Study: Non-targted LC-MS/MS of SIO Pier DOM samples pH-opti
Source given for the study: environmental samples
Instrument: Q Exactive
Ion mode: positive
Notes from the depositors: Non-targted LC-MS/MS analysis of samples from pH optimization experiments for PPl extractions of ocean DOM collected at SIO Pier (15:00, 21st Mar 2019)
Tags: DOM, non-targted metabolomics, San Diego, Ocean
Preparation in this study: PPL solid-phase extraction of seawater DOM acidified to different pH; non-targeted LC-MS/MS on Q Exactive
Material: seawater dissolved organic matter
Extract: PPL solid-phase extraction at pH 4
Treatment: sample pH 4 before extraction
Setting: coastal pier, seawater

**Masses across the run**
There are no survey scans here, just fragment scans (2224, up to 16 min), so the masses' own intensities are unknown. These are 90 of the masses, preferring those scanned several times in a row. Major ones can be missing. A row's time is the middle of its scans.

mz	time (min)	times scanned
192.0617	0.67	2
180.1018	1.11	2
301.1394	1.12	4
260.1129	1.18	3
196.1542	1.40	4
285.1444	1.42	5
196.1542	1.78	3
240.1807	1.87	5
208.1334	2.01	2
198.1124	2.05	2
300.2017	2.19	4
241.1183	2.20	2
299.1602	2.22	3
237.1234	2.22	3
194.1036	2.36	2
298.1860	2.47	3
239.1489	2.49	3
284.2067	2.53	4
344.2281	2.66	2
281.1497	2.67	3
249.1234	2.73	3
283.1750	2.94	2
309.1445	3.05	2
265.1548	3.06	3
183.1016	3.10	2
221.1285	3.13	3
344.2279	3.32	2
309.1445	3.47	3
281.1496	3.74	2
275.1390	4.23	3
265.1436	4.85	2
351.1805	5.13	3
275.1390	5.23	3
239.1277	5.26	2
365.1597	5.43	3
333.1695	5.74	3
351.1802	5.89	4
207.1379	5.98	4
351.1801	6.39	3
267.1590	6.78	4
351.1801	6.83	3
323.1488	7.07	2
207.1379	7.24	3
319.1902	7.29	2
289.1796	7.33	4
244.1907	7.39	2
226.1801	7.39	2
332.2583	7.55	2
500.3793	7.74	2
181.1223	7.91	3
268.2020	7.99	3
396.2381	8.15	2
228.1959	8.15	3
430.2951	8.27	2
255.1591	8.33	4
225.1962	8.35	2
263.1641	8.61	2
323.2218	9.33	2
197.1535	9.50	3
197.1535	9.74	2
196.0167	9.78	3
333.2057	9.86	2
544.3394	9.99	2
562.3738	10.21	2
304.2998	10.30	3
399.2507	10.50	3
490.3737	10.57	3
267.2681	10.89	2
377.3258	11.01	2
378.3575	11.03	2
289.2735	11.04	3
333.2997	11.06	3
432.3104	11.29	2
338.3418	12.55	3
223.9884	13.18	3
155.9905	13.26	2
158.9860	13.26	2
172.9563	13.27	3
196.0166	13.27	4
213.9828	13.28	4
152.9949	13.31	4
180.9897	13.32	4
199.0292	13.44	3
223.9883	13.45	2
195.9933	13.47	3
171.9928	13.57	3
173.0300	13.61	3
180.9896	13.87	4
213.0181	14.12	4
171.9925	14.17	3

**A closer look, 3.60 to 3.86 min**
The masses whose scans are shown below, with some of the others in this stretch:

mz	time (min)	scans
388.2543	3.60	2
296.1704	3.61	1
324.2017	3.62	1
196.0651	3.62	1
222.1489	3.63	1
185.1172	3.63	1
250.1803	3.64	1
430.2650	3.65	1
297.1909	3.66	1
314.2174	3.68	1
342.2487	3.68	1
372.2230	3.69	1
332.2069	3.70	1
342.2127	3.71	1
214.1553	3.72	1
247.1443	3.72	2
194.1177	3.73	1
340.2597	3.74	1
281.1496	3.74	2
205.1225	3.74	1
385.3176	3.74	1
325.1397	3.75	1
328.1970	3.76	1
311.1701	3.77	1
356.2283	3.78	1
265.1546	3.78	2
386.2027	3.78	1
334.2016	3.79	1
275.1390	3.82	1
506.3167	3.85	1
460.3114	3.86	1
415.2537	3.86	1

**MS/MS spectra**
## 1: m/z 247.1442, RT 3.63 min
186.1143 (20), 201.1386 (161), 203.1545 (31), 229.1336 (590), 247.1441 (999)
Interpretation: Ion formula C14H19N2O2+; adduct and structure open.
Fragment ions: 247.1441: C14H19N2O2+ precursor; 229.1336: C14H17N2O+ (loss of H2O); 203.1545: C13H19N2+ (loss of CO2); 201.1386: C13H17N2+ (loss of CH2O2)

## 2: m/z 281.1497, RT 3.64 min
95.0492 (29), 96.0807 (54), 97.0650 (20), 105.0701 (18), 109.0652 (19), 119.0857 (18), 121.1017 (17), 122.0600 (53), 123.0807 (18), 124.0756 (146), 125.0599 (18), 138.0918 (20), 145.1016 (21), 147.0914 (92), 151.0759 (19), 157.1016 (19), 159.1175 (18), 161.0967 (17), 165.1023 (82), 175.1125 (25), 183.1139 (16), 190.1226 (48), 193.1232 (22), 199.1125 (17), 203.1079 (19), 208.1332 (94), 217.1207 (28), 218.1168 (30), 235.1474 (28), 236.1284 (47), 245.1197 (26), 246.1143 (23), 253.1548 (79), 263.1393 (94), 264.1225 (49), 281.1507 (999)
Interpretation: C14H21N2O4+; most likely C14H20N2O4 as [M+H]+. No structure assigned.
Fragment ions: 281.1507: C14H21N2O4+ precursor; 264.1225: C14H18NO4+ (loss of NH3); 263.1393: C14H19N2O3+ (loss of H2O); 253.1548: C13H21N2O3+ (loss of CO); 236.1284: C13H18NO3+ (loss of CH3NO); 218.1168: C13H16NO2+ (loss of CH5NO2); 208.1332: C12H18NO2+ (loss of C2H3NO2); 190.1226: C12H16NO+ (loss of C2H5NO3); 175.1125: C12H15O+; 165.1023: C9H13N2O+; 161.0967: C11H13O+; 159.1175: C12H15+; 157.1016: C12H13+; 151.0759: C9H11O2+; 147.0914: C9H11N2+; 145.1016: C11H13+; 138.0918: C8H12NO+; 125.0599: C7H9O2+; 124.0756: C7H10NO+; 123.0807: C8H11O+; 122.0600: C7H8NO+; 121.1017: C9H13+; 119.0857: C9H11+; 109.0652: C7H9O+; 105.0701: C8H9+; 97.0650: C6H9O+; 96.0807: C6H10N+; 95.0492: C6H7O+

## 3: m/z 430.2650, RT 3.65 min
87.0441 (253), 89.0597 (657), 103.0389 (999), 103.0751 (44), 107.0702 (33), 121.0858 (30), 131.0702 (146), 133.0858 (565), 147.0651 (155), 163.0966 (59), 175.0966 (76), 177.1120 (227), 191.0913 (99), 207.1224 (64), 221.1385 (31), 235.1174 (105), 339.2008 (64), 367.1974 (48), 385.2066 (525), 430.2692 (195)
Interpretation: [M+NH4]+ of C18H36O10; best candidate, uncertain: CCOC(=O)COCCOCCOCCOCCOCCOCCOCCO. Likely class: Carboxylic acids and derivatives.
Fragment ions: 430.2692: C18H40NO10+ precursor; 385.2066: C16H33O10+ (loss of C2H7N); 339.2008: C15H31O8+ (loss of C3H9NO2); 235.1174: C10H19O6+; 207.1224: C9H19O5+; 191.0913: C8H15O5+; 177.1120: C8H17O4+; 175.0966: C8H15O4+; 163.0966: C7H15O4+; 147.0651: C6H11O4+; 133.0858: C6H13O3+; 131.0702: C6H11O3+; 103.0751: C5H11O2+; 103.0389: C4H7O3+; 89.0597: C4H9O2+; 87.0441: C4H7O2+
Possible structures for C18H36O10 [M+NH4]+ (probability): CCOC(=O)COCCOCCOCCOCCOCCOCCOCCO, p=68%; COC(=O)CCOCCOCCOCCOCCOCCOCCOCCO, p=5%; other, p=27%

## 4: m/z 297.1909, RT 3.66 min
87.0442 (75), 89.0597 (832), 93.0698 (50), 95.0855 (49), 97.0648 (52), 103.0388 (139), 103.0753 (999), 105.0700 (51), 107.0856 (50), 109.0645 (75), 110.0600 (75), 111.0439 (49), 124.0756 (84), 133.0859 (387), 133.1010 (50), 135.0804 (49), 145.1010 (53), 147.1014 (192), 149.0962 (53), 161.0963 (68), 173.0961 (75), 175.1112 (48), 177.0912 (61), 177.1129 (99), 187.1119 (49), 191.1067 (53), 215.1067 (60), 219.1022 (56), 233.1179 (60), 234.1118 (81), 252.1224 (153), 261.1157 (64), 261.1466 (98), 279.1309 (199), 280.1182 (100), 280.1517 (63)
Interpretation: C13H29O7+; most likely C13H28O7 as [M+H]+. No structure assigned.
Fragment ions: 177.1129: C8H17O4+; 161.0963: C11H13O+; 149.0962: C10H13O+; 147.1014: C7H15O3+; 145.1010: C11H13+; 135.0804: C9H11O+; 133.1010: C10H13+; 133.0859: C6H13O3+; 111.0439: C6H7O2+; 109.0645: C7H9O+; 107.0856: C8H11+; 105.0700: C8H9+; 103.0753: C5H11O2+; 103.0388: C4H7O3+; 97.0648: C6H9O+; 95.0855: C7H11+; 93.0698: C7H9+; 89.0597: C4H9O2+; 87.0442: C4H7O2+
Possible structures for C13H28O7 [M+H]+ (probability): hexaethylene glycol monomethyl ether, COCCOCCOCCOCCOCCOCCO, p=46%; other, p=54%

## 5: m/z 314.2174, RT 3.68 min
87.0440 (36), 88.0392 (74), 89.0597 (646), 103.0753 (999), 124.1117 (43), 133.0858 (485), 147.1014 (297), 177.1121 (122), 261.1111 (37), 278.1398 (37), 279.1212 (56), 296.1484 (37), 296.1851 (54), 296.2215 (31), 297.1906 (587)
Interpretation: Comes out with scan 4, and together they fit one molecule, C13H28O7, as [M+H]+ there and [M+NH4]+ here. Likely hexaethylene glycol monomethyl ether, COCCOCCOCCOCCOCCOCCO (C13H28O7, [M+NH4]+). Likely class: Organooxygen compounds.
Fragment ions: 297.1906: C13H29O7+ (loss of NH3); 147.1014: C7H15O3+; 133.0858: C6H13O3+; 103.0753: C5H11O2+; 89.0597: C4H9O2+
Possible structures for C13H28O7 [M+NH4]+ (probability): hexaethylene glycol monomethyl ether, COCCOCCOCCOCCOCCOCCO, p=79%; other, p=21%

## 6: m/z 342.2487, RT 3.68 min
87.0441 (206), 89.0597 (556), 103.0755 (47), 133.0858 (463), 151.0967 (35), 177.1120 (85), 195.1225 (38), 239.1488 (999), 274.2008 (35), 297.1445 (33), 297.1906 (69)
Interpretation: C15H36NO7+; most likely C15H32O7 as [M+NH4]+. No structure assigned.
Fragment ions: 297.1906: C13H29O7+ (loss of C2H7N); 239.1488: C10H23O6+; 177.1120: C8H17O4+; 133.0858: C6H13O3+; 103.0755: C5H11O2+; 89.0597: C4H9O2+; 87.0441: C4H7O2+

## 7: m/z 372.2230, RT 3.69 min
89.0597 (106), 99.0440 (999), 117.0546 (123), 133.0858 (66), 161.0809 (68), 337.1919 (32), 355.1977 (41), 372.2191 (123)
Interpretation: C15H34NO9+; most likely C15H30O9 as [M+NH4]+. No structure assigned. Likely class: Carboxylic acids and derivatives.
Fragment ions: 372.2191: C15H34NO9+ precursor; 161.0809: C7H13O4+; 133.0858: C6H13O3+; 117.0546: C5H9O3+; 99.0440: C5H7O2+; 89.0597: C4H9O2+

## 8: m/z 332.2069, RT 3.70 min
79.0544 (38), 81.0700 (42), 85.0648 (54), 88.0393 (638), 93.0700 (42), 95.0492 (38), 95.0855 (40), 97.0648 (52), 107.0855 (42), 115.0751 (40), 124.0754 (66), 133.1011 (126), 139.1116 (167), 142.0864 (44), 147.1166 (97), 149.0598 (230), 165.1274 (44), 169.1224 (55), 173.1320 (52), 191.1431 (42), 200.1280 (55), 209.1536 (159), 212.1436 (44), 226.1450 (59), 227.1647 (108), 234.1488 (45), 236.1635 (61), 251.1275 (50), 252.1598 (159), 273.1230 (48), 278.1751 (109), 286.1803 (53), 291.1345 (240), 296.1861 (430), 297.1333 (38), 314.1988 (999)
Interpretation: C16H30NO6+; most likely C16H29NO6 as [M+H]+. No structure assigned.
Fragment ions: 296.1861: C16H26NO4+ (loss of 2 H2O); 278.1751: C16H24NO3+ (loss of 3 H2O); 252.1598: C14H22NO3+; 251.1275: C14H19O4+; 236.1635: C14H22NO2+; 234.1488: C14H20NO2+; 227.1647: C13H23O3+; 212.1436: C15H18N+; 209.1536: C13H21O2+; 200.1280: C10H18NO3+; 191.1431: C13H19O+; 173.1320: C13H17+; 169.1224: C10H17O2+; 165.1274: C11H17O+; 149.0598: C9H9O2+; 147.1166: C11H15+; 142.0864: C7H12NO2+; 139.1116: C9H15O+; 133.1011: C10H13+; 124.0754: C7H10NO+; 115.0751: C6H11O2+; 107.0855: C8H11+; 97.0648: C6H9O+; 93.0700: C7H9+; 88.0393: C3H6NO2+; 85.0648: C5H9O+; 81.0700: C6H9+

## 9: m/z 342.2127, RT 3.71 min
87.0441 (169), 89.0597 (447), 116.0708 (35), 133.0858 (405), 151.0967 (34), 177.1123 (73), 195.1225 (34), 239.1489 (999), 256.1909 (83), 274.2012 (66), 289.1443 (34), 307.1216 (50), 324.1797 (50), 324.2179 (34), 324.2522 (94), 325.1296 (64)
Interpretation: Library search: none. Ranked ion formulas (unconfirmed): C14H32NO8+ 0.49. Low-mass fragments fit 133.0858 C6H13O3+, 89.0597 C4H9O2+, 87.0441 C4H7O2+. Possible markers: 133.0858 (polyethylene glycol unit), 89.0597 (polyethylene glycol unit).

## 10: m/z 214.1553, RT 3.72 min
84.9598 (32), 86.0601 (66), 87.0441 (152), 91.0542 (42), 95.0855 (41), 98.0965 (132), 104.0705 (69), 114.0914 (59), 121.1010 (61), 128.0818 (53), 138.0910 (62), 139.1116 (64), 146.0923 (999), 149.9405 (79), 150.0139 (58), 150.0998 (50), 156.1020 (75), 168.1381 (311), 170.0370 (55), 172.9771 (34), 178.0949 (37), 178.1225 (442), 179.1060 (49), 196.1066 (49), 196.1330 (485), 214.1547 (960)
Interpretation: Best ion formula, uncertain: C10H20N3O2+. The call may need more than this one scan.
Fragment ions: 214.1547: C10H20N3O2+ precursor; 156.1020: C8H14NO2+ (loss of C2H6N2); 146.0923: C5H12N3O2+ (loss of C5H8); 139.1116: C9H15O+ (loss of CH5N3O); 138.0910: C8H12NO+ (loss of C2H8N2O); 128.0818: C5H10N3O+ (loss of C5H10O); 121.1010: C9H13+ (loss of CH7N3O2); 114.0914: C6H12NO+; 104.0705: C4H10NO2+; 98.0965: C6H12N+; 95.0855: C7H11+; 91.0542: C7H7+; 87.0441: C4H7O2+; 86.0601: C4H8NO+
Possible structures for C10H19N3O2 [M+H]+ (probability): CC(C)=CCNC(N)=NCCCC(=O)O, p=13%; N-(3-carboxypropyl)-N-(3-methyl-2-butenyl) guanidine, CC(C)=CCN(CCCC(=O)O)C(=N)N, p=6%; CC(C)=CCOC(=O)CCCN=C(N)N (in silico), p=4%; other, p=77%

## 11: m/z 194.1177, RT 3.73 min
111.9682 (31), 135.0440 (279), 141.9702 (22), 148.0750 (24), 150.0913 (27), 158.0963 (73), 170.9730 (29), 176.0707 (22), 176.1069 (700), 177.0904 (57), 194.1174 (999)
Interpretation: C11H16NO2+; most likely C11H15NO2 as [M+H]+. No structure assigned.
Fragment ions: 194.1174: C11H16NO2+ precursor; 177.0904: C11H13O2+ (loss of NH3); 176.1069: C11H14NO+ (loss of H2O); 158.0963: C11H12N+ (loss of 2 H2O); 135.0440: C8H7O2+ (loss of C3H9N)

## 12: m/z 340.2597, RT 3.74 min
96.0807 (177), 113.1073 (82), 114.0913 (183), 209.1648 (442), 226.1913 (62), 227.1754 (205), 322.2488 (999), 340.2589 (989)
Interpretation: Ion formula C18H34N3O3+; adduct and structure open. Likely class: Lactams.
Fragment ions: 340.2589: C18H34N3O3+ precursor; 322.2488: C18H32N3O2+ (loss of H2O); 227.1754: C12H23N2O2+; 226.1913: C12H24N3O+; 209.1648: C12H21N2O+; 114.0913: C6H12NO+; 113.1073: C6H13N2+; 96.0807: C6H10N+

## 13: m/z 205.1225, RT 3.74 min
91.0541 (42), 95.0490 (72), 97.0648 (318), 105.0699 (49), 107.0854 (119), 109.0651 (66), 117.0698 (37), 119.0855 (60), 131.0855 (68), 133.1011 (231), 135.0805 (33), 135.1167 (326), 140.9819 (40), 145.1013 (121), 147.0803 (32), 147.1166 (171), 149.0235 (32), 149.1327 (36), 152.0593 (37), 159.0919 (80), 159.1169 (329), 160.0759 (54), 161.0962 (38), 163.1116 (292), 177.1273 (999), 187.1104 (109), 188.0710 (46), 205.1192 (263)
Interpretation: Ion formula C13H17O2+; adduct and structure open.
Fragment ions: 177.1273: C12H17O+ (loss of CO); 163.1116: C11H15O+ (loss of C2H2O); 159.1169: C12H15+ (loss of CH2O2); 147.1166: C11H15+ (loss of C2H2O2); 145.1013: C11H13+ (loss of C2H4O2); 135.1167: C10H15+ (loss of C3H2O2); 133.1011: C10H13+ (loss of C3H4O2); 131.0855: C10H11+ (loss of C3H6O2); 119.0855: C9H11+ (loss of C4H6O2); 109.0651: C7H9O+ (loss of C6H8O); 107.0854: C8H11+ (loss of C5H6O2); 105.0699: C8H9+; 97.0648: C6H9O+; 95.0490: C6H7O+; 91.0541: C7H7+

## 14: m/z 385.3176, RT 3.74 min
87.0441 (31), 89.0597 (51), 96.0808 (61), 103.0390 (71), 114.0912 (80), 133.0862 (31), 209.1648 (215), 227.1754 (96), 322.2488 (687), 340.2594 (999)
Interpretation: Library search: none. Ranked ion formulas (unconfirmed): C20H41N4O3+ 0.55. Top candidate: [M+H]+ of C20H40N4O3. Under C20H41N4O3+: assigned product ions: 340.2594 C18H34N3O3+, 322.2488 C18H32N3O2+, 227.1754 C12H23N2O2+, 209.1648 C12H21N2O+, 114.0912 C6H12NO+, 103.0390 C4H7O3+, 96.0808 C6H10N+. Losses from the precursor: C2H7N to 340.2594.

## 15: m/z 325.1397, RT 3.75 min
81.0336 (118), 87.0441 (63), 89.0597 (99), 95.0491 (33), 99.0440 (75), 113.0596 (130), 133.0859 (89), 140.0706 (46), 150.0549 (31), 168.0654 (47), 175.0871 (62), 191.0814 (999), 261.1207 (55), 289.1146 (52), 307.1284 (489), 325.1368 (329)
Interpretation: Likely Quinoxalinedione + 2Methyl +, Cc1cc2[nH]c(=O)c(=O)n(CC(O)C(O)C(O)CO)c2cc1C (C15H20N2O6, [M+H]+).
Fragment ions: 325.1368: C15H21N2O6+ precursor; 307.1284: C15H19N2O5+ (loss of H2O); 191.0814: C10H11N2O2+; 175.0871: C10H11N2O+; 168.0654: C8H10NO3+; 140.0706: C7H10NO2+; 133.0859: C6H13O3+; 113.0596: C6H9O2+; 99.0440: C5H7O2+; 89.0597: C4H9O2+; 87.0441: C4H7O2+; 81.0336: C5H5O+
Possible structures for C15H20N2O6 [M+H]+ (probability): Quinoxalinedione + 2Methyl +, Cc1cc2[nH]c(=O)c(=O)n(CC(O)C(O)C(O)CO)c2cc1C, p=79%; other, p=21%

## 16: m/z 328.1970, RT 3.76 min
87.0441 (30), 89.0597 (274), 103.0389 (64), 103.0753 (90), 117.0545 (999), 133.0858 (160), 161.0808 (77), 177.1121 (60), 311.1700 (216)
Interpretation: Likely COC(=O)COCCOCCOCCOCCOCCO (C13H26O8, [M+NH4]+). Likely class: Carboxylic acids and derivatives.
Fragment ions: 311.1700: C13H27O8+ (loss of NH3); 177.1121: C8H17O4+; 161.0808: C7H13O4+; 133.0858: C6H13O3+; 117.0545: C5H9O3+; 103.0753: C5H11O2+; 103.0389: C4H7O3+; 89.0597: C4H9O2+
Possible structures for C13H26O8 [M+NH4]+ (probability): COC(=O)COCCOCCOCCOCCOCCO, p=73%; other, p=27%

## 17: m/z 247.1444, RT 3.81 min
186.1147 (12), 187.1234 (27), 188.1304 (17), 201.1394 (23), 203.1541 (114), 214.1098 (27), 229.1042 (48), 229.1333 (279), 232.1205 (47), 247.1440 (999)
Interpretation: Ion formula C14H19N2O2+; adduct and structure open.
Fragment ions: 247.1440: C14H19N2O2+ precursor; 232.1205: C13H16N2O2+•; 229.1333: C14H17N2O+ (loss of H2O); 203.1541: C13H19N2+ (loss of CO2); 201.1394: C13H17N2+ (loss of CH2O2); 187.1234: C12H15N2+ (loss of C2H4O2)

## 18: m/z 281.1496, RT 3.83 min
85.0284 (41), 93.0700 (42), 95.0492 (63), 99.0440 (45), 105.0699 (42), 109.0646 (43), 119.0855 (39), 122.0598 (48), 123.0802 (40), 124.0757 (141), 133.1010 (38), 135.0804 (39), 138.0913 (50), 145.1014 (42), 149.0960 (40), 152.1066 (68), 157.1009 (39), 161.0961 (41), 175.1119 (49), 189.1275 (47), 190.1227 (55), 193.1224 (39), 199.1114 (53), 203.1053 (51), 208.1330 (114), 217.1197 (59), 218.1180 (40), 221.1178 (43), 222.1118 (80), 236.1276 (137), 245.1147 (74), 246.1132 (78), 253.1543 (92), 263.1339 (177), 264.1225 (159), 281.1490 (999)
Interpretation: Ion formula C14H21N2O4+; adduct and structure open.
Fragment ions: 281.1490: C14H21N2O4+ precursor; 264.1225: C14H18NO4+ (loss of NH3); 253.1543: C13H21N2O3+ (loss of CO); 246.1132: C14H16NO3+ (loss of H2O + NH3); 236.1276: C13H18NO3+ (loss of CH3NO); 222.1118: C12H16NO3+ (loss of C2H5NO); 221.1178: C13H17O3+ (loss of CH4N2O); 218.1180: C13H16NO2+ (loss of CH5NO2); 208.1330: C12H18NO2+ (loss of C2H3NO2); 193.1224: C12H17O2+ (loss of C2H4N2O2); 190.1227: C12H16NO+ (loss of C2H5NO3); 189.1275: C13H17O+ (loss of CH4N2O3); 175.1119: C12H15O+; 161.0961: C11H13O+; 157.1009: C12H13+; 152.1066: C9H14NO+; 149.0960: C10H13O+; 145.1014: C11H13+; 138.0913: C8H12NO+; 135.0804: C9H11O+; 133.1010: C10H13+; 124.0757: C7H10NO+; 123.0802: C8H11O+; 122.0598: C7H8NO+; 119.0855: C9H11+; 109.0646: C7H9O+; 105.0699: C8H9+; 99.0440: C5H7O2+; 95.0492: C6H7O+; 93.0700: C7H9+; 85.0284: C4H5O2+

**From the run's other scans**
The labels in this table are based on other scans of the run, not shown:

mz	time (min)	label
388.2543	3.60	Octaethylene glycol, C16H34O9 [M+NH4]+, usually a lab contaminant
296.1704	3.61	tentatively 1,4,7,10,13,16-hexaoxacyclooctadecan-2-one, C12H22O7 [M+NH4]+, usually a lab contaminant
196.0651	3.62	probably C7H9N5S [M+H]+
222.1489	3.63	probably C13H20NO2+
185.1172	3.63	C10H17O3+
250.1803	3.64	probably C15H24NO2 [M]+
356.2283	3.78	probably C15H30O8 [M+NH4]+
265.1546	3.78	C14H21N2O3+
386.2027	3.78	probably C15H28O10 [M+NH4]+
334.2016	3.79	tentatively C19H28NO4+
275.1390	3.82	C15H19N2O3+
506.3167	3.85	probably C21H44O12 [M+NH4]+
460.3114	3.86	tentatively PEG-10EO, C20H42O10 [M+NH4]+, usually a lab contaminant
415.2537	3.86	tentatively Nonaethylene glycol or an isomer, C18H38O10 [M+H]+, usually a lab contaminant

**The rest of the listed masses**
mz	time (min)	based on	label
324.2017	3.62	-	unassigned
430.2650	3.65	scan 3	tentatively CCOC(=O)COCCOCCOCCOCCOCCOCCOCCO, C18H36O10 [M+NH4]+, usually a lab contaminant
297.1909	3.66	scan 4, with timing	probably [M+H]+ of the molecule that gives 314.2174 (likely hexaethylene glycol monomethyl ether), usually a lab contaminant
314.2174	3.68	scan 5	likely hexaethylene glycol monomethyl ether, C13H28O7 [M+NH4]+, usually a lab contaminant
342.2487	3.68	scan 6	probably C15H32O7 [M+NH4]+
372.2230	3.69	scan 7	probably C15H30O9 [M+NH4]+
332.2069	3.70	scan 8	probably C16H29NO6 [M+H]+
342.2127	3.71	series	probably a PEG-type polymer or detergent, one of a series with steps of C2H4O
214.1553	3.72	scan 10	tentatively C10H20N3O2+
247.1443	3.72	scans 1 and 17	C14H19N2O2+
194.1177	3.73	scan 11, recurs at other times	probably C11H15NO2 [M+H]+ (perhaps background, or a peak's tail)
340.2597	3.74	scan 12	C18H34N3O3+
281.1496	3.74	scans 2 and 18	probably C14H20N2O4 [M+H]+
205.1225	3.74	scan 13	C13H17O2+
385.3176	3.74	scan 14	unassigned
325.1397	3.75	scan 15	likely Quinoxalinedione + 2Methyl +, C15H20N2O6 [M+H]+
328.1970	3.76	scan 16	likely COC(=O)COCCOCCOCCOCCOCCO, C13H26O8 [M+NH4]+, usually a lab contaminant
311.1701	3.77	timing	probably [M+H]+ of the molecule that gives 328.1970 (likely COC(=O)COCCOCCOCCOCCOCCO), usually a lab contaminant

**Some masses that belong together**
- At 3.68 min, 2 masses probably come from one molecule, likely hexaethylene glycol monomethyl ether (C13H28O7), usually a lab contaminant: 314.2174 [M+NH4]+ and 297.1909 [M+H]+.
- At 3.76 min, 2 masses probably come from one molecule, likely COC(=O)COCCOCCOCCOCCOCCO (C13H26O8), usually a lab contaminant: 328.1970 [M+NH4]+ and 311.1701 [M+H]+.